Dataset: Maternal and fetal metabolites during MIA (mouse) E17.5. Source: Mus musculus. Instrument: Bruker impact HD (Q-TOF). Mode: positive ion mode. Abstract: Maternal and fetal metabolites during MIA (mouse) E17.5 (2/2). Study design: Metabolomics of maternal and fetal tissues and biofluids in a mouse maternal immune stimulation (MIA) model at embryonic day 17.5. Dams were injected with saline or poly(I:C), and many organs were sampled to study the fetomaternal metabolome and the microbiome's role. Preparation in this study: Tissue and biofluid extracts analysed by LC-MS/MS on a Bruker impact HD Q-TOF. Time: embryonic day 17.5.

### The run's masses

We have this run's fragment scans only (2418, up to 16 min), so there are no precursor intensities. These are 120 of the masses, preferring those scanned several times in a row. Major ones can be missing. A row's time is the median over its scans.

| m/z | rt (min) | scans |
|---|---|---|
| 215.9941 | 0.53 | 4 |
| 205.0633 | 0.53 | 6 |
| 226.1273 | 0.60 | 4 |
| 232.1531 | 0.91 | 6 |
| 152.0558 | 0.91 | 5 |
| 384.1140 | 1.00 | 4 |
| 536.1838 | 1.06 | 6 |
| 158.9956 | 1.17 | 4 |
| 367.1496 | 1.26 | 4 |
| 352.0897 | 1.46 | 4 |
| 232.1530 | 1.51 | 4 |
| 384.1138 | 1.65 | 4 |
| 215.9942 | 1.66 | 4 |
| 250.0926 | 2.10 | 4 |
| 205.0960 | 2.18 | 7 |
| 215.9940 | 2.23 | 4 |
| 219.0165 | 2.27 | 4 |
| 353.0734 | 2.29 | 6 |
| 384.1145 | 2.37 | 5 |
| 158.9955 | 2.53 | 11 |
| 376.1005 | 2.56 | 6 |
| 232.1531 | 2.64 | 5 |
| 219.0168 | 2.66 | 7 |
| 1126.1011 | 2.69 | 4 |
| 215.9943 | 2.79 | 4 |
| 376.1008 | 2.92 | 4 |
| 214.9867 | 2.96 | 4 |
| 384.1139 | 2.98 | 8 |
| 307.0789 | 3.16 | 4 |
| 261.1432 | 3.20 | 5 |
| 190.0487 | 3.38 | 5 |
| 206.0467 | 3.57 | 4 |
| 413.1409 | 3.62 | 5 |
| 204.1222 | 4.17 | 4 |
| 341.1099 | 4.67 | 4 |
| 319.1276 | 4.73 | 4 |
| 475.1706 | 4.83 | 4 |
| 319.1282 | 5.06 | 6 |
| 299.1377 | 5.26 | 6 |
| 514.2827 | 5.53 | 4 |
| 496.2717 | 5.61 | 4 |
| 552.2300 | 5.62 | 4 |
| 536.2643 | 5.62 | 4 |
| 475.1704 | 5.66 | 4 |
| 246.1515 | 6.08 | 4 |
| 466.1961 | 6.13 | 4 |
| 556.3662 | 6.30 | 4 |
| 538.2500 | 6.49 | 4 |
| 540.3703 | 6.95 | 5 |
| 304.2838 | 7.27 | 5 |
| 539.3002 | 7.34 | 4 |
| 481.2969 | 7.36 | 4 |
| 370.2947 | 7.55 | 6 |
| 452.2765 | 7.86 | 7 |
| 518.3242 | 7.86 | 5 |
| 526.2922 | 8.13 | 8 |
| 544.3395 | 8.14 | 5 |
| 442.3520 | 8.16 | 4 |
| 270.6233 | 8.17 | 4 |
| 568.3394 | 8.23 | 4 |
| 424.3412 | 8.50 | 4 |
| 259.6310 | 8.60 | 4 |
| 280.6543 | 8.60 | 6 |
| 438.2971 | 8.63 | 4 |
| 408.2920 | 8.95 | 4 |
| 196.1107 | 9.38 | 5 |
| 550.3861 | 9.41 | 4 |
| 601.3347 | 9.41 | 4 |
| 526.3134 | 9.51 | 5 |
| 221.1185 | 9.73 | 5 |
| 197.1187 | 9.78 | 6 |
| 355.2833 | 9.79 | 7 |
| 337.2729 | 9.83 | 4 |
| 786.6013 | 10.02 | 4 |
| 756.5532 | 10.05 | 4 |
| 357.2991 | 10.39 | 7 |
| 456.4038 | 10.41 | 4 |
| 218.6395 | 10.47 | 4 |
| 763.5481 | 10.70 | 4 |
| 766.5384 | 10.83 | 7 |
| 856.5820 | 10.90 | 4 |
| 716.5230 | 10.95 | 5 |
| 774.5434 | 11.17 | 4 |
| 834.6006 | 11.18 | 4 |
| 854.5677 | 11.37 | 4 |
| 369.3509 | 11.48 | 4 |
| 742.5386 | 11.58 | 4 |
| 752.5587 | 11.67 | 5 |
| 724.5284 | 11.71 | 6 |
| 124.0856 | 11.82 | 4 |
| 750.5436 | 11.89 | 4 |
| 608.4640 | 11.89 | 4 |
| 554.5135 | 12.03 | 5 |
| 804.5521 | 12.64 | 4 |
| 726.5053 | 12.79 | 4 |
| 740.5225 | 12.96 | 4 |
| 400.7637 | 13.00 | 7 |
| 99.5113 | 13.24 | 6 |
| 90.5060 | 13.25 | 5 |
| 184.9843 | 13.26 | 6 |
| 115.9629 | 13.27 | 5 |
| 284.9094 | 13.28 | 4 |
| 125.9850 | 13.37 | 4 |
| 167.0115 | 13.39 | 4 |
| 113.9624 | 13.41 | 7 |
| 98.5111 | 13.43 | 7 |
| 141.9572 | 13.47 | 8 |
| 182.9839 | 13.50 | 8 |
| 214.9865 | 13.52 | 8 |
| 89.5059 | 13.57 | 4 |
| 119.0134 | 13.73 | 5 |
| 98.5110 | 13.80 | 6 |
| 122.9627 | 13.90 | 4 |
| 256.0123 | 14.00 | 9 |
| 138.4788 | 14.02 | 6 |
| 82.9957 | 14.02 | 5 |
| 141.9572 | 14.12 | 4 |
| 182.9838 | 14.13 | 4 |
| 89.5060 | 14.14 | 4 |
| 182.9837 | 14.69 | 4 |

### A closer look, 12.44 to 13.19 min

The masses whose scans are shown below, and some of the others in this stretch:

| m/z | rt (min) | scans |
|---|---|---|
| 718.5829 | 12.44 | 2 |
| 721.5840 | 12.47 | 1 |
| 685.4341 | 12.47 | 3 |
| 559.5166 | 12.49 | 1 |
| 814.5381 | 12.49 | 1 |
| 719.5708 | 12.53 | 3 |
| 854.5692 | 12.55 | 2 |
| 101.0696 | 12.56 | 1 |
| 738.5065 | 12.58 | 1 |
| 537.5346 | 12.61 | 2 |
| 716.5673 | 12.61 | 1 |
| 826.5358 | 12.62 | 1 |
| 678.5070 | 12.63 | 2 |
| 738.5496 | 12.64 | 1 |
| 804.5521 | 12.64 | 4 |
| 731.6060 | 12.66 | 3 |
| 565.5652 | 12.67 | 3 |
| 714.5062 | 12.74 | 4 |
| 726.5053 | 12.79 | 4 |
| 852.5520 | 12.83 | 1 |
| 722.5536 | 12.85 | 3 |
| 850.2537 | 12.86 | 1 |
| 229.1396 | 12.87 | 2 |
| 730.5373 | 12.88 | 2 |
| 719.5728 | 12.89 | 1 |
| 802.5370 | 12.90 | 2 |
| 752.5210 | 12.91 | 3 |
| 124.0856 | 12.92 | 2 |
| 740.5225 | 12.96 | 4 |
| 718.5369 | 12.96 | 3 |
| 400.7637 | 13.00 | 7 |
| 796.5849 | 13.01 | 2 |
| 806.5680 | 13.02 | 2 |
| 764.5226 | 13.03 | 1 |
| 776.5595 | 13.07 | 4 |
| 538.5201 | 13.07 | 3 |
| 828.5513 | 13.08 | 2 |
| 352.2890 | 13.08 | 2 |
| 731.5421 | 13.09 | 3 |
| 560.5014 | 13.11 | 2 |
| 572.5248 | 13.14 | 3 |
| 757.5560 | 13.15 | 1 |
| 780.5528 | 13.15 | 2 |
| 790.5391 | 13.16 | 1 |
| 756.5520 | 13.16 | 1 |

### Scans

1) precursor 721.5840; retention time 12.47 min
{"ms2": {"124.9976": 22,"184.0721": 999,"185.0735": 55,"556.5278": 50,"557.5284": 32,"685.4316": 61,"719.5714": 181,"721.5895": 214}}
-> Ion C39H82N2O7P+, likely [M+H]+ of C39H81N2O7P; structure open. Confidence 0.82.
Annotated peaks: 184.0721 C5H15NO4P+; 556.5278 C34H70NO4+; 721.5895 C39H82N2O7P+ (precursor)

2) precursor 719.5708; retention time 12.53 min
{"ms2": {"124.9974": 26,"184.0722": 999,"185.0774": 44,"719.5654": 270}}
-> Ion C39H80N2O7P+, likely [M+H]+ of C39H79N2O7P; structure open. Confidence 0.91.
Annotated peaks: 184.0722 C5H15NO4P+; 719.5654 C39H80N2O7P+ (precursor)

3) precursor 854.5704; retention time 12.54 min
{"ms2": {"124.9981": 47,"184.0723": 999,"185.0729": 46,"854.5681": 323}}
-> PC 42:10, C50H80NO8P, [M+H]+; phosphatidylcholine by its class-specific fragments.
Annotated peaks: 124.9981 C2H6O4P+; 184.0723 C5H15NO4P+; 854.5681 C50H81NO8P+ (precursor)

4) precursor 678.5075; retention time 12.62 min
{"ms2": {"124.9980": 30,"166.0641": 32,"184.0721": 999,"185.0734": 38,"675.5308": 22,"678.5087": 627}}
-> Lipid: PC 28:0 (C36H72NO8P, [M+H]+).
Annotated peaks: 184.0721 C5H15NO4P+; 678.5087 C36H73NO8P+ (precursor)

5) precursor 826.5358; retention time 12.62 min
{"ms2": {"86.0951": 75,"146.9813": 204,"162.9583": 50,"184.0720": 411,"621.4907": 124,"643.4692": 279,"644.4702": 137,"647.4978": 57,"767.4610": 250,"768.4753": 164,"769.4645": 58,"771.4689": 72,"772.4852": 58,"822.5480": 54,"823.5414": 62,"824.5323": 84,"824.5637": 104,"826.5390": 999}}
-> Tentative composition C48H77NO8P+. A better scan would help confirm this. Confidence 0.72.
Annotated peaks: 86.0951 C5H12N+; 184.0720 C5H15NO4P+; 767.4610 C45H68O8P+ (C3H9N lost); 772.4852 C44H71NO8P+ (C4H6 lost); 826.5390 C48H77NO8P+ (precursor)

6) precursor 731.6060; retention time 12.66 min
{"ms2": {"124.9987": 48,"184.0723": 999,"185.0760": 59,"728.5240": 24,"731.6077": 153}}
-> Level 3: SM 36:1;O2 | C41H83N2O6P | [M+H]+.
Annotated peaks: 124.9987 C2H6O4P+; 184.0723 C5H15NO4P+; 731.6077 C41H84N2O6P+ (precursor)

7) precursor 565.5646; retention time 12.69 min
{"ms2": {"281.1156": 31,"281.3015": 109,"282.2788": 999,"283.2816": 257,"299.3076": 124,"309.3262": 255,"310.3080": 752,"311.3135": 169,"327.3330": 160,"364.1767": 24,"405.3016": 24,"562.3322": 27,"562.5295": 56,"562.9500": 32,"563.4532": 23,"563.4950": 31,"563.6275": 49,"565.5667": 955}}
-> [M+H]+ of C36H72N2O2; probably N-[2-(hexadecanoylamino)ethyl]octadecanamide, CCCCCCCCCCCCCCCCCC(=O)NCCNC(=O)CCCCCCCCCCCCCCC or a near isomer. Confidence 0.74. Likely class: Fatty Acyls. A better scan would help confirm this.
Annotated peaks: 282.2788 C18H36NO+; 309.3262 C20H41N2+; 310.3080 C20H40NO+; 327.3330 C20H43N2O+; 565.5667 C36H73N2O2+ (precursor)

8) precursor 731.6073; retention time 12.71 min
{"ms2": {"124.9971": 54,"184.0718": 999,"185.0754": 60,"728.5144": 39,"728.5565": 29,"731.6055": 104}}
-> Lipid: SM 36:1;O2 (C41H83N2O6P, [M+H]+).
Annotated peaks: 124.9971 C4HN2O3+; 184.0718 C5H15NO4P+; 731.6055 C41H84N2O6P+ (precursor)

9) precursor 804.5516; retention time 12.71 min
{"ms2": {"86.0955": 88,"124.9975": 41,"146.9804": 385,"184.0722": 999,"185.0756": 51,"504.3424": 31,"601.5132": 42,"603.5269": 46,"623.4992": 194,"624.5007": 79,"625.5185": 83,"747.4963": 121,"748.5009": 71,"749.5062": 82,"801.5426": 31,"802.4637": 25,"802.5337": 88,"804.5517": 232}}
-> Probably PC 38:7, C46H78NO8P, as [M+H]+. A better scan would help confirm this. Confidence 0.88.
Annotated peaks: 86.0955 C5H12N+; 184.0722 C5H15NO4P+; 601.5132 C39H69O4+; 749.5062 C43H74O8P+ (C3H5N lost); 804.5517 C46H79NO8P+ (precursor)

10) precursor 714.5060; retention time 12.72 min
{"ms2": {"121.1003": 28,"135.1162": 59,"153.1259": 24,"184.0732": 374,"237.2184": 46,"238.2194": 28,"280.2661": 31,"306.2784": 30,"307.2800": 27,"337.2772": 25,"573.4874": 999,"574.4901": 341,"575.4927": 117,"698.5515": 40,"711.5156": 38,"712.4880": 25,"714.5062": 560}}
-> The ion is C39H73NO8P+. Confidence 1.00. Likely class: Glycerophospholipids.
Annotated peaks: 135.1162 C10H15+; 184.0732 C5H15NO4P+; 237.2184 C16H29O+; 573.4874 C37H65O4+; 714.5062 C39H73NO8P+ (precursor)

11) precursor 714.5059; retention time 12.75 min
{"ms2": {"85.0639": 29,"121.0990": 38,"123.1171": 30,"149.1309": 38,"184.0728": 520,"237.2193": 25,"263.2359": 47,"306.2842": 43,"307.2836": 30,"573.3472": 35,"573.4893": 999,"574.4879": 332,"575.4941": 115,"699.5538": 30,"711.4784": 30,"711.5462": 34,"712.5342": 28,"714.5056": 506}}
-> The ion is C39H73NO8P+.

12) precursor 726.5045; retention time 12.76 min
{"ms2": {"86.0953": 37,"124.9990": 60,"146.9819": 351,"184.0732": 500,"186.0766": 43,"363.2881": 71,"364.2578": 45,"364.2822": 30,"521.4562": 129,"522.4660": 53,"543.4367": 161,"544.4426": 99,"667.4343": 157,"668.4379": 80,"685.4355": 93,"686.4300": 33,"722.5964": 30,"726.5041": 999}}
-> Tentative composition C38H74NNaO8P+. Confidence 0.72. Likely class: Glycerophospholipids. A better scan would help confirm this.
Annotated peaks: 86.0953 C5H12N+; 363.2881 C23H39O3+; 522.4660 C36H60NO+; 726.5041 C38H74NNaO8P+ (precursor)

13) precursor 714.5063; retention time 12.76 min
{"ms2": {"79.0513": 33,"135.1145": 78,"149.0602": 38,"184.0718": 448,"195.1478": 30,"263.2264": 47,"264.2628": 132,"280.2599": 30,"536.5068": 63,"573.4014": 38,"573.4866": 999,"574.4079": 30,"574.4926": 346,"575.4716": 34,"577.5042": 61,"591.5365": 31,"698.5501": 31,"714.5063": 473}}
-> The ion is C39H73NO8P+. Confidence 1.00. Likely class: Glycerophospholipids.
Annotated peaks: 184.0718 C5H15NO4P+; 573.4866 C37H65O4+; 714.5063 C39H73NO8P+ (precursor)

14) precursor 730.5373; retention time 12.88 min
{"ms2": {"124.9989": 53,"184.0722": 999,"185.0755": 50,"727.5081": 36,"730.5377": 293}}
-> [M+H]+ of PC 32:2, C40H76NO8P (rule-based lipid annotation).
Annotated peaks: 124.9989 C2H6O4P+; 184.0722 C5H15NO4P+

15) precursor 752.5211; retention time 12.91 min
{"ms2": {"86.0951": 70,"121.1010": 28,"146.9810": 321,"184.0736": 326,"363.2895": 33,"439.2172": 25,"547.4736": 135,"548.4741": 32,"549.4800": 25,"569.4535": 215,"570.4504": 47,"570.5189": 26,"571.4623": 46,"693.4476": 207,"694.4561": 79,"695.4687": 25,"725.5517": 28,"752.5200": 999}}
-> Comes out with scan 14, and together they fit one molecule, C40H76NO8P, as [M+H]+ there and [M+Na]+ here. That would make the ion C40H76NNaO8P+.
Annotated peaks: 86.0951 C5H12N+; 121.1010 C9H13+; 146.9810 C2H5NaO4P+; 439.2172 C21H37NaO6P+; 547.4736 C38H61NO+•; 752.5200 C40H76NNaO8P+ (precursor)

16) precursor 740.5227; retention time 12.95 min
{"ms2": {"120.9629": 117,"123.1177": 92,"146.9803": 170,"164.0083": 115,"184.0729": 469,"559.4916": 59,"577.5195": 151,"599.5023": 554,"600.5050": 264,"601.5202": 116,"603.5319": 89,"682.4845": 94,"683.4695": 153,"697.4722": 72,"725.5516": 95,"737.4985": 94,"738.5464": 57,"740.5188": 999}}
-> The ion is C39H76NNaO8P+. Confidence 0.97. Likely class: Glycerophospholipids. Another ion of the same compound would help confirm this.
Annotated peaks: 146.9803 C2H5NaO4P+; 164.0083 C2H8NNaO4P+; 697.4722 C37H71NaO8P+ (C2H5N lost); 740.5188 C39H76NNaO8P+ (precursor)

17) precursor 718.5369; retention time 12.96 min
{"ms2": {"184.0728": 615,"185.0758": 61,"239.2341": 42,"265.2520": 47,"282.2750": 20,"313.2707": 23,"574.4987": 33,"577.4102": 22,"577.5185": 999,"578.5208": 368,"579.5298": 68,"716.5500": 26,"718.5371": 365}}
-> The ion is C39H77NO8P+. Confidence 1.00. Likely class: Glycerophospholipids.
Annotated peaks: 184.0728 C5H15NO4P+; 239.2341 C16H31O+; 265.2520 C18H33O+; 577.5185 C37H69O4+; 579.5298 C37H71O4+; 718.5371 C39H77NO8P+ (precursor)

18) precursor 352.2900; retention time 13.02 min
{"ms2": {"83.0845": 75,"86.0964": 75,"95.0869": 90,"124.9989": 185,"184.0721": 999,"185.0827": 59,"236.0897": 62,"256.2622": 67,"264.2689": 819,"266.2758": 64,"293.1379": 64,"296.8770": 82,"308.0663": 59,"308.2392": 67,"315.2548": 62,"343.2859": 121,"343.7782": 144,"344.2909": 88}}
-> Small ions: 86.0964 C5H12N+, 83.0845 C6H11+.

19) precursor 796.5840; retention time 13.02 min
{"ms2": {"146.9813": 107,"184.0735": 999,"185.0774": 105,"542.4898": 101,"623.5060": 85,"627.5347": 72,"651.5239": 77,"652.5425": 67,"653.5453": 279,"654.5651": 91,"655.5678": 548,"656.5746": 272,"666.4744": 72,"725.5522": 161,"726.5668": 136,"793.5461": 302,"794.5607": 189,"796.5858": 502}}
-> The ion is C45H83NO8P+.

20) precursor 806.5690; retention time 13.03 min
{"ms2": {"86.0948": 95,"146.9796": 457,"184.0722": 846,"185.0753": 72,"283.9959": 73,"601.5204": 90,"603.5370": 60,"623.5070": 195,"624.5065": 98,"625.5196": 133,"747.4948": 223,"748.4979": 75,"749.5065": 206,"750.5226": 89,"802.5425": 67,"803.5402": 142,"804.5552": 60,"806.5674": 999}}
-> Ion C46H81NO8P+, likely [M+H]+ of C46H80NO8P; structure open. Confidence 0.91. Likely class: Glycerophospholipids.
Annotated peaks: 184.0722 C5H15NO4P+; 625.5196 C44H67NO+•; 747.4948 C43H72O8P+ (C3H9N lost); 749.5065 C43H74O8P+ (C3H7N lost); 806.5674 C46H81NO8P+ (precursor)

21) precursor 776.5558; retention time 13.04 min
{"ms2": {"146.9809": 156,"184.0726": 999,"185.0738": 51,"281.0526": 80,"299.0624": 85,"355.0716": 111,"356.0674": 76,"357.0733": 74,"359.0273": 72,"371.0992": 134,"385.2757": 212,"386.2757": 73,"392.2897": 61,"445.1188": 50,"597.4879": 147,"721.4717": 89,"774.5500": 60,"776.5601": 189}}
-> Tentative composition C45H79NO7P+. Confidence 0.68. Likely class: Glycerophospholipids.
Annotated peaks: 184.0726 C5H15NO4P+; 385.2757 C28H35N+•; 392.2897 C20H43NO4P+; 776.5601 C45H79NO7P+ (precursor)

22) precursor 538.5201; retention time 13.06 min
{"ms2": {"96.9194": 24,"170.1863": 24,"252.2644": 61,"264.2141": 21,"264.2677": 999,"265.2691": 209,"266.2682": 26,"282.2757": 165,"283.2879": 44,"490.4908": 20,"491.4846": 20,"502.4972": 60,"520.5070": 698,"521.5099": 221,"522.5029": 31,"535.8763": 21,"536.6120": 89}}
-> ceramide; Cer 18:1;O2/16:0; C34H67NO3; [M+H]+.
Annotated peaks: 264.2677 C18H34N+; 282.2757 C18H36NO+; 502.4972 C34H64NO+ (2 H2O lost); 520.5070 C34H66NO2+ (H2O lost)

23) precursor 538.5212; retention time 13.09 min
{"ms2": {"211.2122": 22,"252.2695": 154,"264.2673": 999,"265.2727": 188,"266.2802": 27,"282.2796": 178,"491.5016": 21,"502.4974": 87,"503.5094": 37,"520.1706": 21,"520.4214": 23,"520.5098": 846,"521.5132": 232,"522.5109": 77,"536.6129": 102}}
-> Level 3: Cer 18:1;O2/16:0 | C34H67NO3 | [M+H]+. Double-bond positions are not determined.
Annotated peaks: 264.2673 C18H34N+; 502.4974 C34H64NO+ (2 H2O lost)

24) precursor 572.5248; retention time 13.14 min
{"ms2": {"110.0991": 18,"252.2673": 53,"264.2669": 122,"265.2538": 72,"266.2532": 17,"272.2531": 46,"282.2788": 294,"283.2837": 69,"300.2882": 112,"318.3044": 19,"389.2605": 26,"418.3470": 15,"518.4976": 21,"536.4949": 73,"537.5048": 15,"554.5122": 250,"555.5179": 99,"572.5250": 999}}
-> Ion C34H70NO5+, likely [M+H]+ of C34H69NO5; structure open. Confidence 0.97.
Annotated peaks: 252.2673 C17H34N+; 264.2669 C18H34N+; 282.2788 C18H36NO+; 300.2882 C18H38NO2+; 554.5122 C34H68NO4+ (H2O lost); 572.5250 C34H70NO5+ (precursor)

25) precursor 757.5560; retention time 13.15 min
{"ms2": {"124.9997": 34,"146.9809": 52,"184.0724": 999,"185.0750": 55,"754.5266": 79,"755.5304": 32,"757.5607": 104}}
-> Probably PC 34:3, C42H78NO8P, as [M+H]+. What was isolated is the M+1 isotope of that ion. Confidence 0.85.

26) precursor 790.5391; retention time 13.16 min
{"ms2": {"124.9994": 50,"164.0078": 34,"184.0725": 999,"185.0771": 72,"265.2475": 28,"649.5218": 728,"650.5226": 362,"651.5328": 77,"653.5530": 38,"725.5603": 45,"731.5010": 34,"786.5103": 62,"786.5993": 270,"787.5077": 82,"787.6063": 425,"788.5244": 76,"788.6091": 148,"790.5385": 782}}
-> The ion is C45H77NO8P+.

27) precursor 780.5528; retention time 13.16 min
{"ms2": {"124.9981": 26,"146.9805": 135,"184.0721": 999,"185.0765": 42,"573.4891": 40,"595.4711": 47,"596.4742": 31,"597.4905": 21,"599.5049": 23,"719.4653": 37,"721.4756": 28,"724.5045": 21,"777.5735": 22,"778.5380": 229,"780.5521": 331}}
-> Ion C44H79NO8P+, likely [M+H]+ of C44H78NO8P; structure open. Confidence 0.96. Likely class: Glycerophospholipids.
Annotated peaks: 184.0721 C5H15NO4P+; 780.5521 C44H79NO8P+ (precursor)

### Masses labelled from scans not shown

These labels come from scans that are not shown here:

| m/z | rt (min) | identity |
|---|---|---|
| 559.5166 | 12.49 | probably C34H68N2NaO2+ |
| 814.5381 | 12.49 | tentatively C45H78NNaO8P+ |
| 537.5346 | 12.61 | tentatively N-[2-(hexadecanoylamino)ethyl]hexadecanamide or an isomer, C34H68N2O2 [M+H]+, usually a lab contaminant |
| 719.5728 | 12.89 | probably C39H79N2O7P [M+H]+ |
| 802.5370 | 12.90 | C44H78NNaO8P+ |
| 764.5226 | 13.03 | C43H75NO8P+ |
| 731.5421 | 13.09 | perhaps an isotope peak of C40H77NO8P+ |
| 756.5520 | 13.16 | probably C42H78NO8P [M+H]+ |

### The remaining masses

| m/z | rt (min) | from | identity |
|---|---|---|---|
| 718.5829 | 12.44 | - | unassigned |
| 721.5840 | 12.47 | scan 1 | probably C39H81N2O7P [M+H]+ |
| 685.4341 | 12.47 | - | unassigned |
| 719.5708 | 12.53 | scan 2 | probably C39H79N2O7P [M+H]+ |
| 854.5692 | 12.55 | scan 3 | PC 42:10, C50H80NO8P [M+H]+ |
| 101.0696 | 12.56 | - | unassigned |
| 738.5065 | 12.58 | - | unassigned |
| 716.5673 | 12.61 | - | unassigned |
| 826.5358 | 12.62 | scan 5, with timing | tentatively C48H77NO8P+, though it may just be [M+Na]+ of the molecule that gives 804.5521 (likely PC 38:7) |
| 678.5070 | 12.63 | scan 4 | PC 28:0, C36H72NO8P [M+H]+ |
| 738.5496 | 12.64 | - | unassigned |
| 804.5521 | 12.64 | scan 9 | likely PC 38:7, C46H78NO8P [M+H]+ |
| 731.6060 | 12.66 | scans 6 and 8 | SM 36:1;O2, C41H83N2O6P [M+H]+ |
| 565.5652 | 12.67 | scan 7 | likely N-[2-(hexadecanoylamino)ethyl]octadecanamide or an isomer, C36H72N2O2 [M+H]+, usually a lab contaminant |
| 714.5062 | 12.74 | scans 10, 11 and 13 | C39H73NO8P+ |
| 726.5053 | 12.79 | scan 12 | tentatively C38H74NNaO8P+ |
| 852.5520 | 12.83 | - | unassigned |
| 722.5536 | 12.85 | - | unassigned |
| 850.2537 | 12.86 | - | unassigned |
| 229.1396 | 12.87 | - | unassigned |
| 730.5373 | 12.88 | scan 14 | PC 32:2, C40H76NO8P [M+H]+ |
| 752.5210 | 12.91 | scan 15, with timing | probably [M+Na]+ of the molecule that gives 730.5373 (PC 32:2) |
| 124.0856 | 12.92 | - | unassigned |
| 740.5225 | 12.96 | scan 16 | probably C39H76NNaO8P+ |
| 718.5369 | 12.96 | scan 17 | C39H77NO8P+ |
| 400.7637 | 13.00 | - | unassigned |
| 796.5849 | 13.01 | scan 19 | probably C45H83NO8P+ |
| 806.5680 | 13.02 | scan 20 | probably C46H80NO8P [M+H]+ |
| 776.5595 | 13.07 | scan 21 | tentatively C45H79NO7P+ |
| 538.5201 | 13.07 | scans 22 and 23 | Cer 18:1;O2/16:0, C34H67NO3 [M+H]+ |
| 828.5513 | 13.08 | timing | probably [M+Na]+ of the molecule that gives 806.5680 (C46H80NO8P) |
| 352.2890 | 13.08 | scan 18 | unassigned |
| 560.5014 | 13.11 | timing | probably [M+Na]+ of the molecule that gives 538.5201 (Cer 18:1;O2/16:0) |
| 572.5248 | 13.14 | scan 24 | probably C34H69NO5 [M+H]+ |
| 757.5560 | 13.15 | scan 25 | perhaps an isotope peak of C42H79NO8P+ |
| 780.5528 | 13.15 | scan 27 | probably C44H78NO8P [M+H]+ |
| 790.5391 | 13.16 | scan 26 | probably C45H77NO8P+ |

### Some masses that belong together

- At 12.88 min, 2 masses probably come from one molecule, PC 32:2 (C40H76NO8P): 730.5373 [M+H]+ and 752.5210 [M+Na]+.
- At 13.02 min, 2 masses probably come from one molecule, C46H80NO8P: 806.5680 [M+H]+ and 828.5513 [M+Na]+.
- At 13.07 min, 2 masses probably come from one molecule, Cer 18:1;O2/16:0 (C34H67NO3): 538.5201 [M+H]+ and 560.5014 [M+Na]+.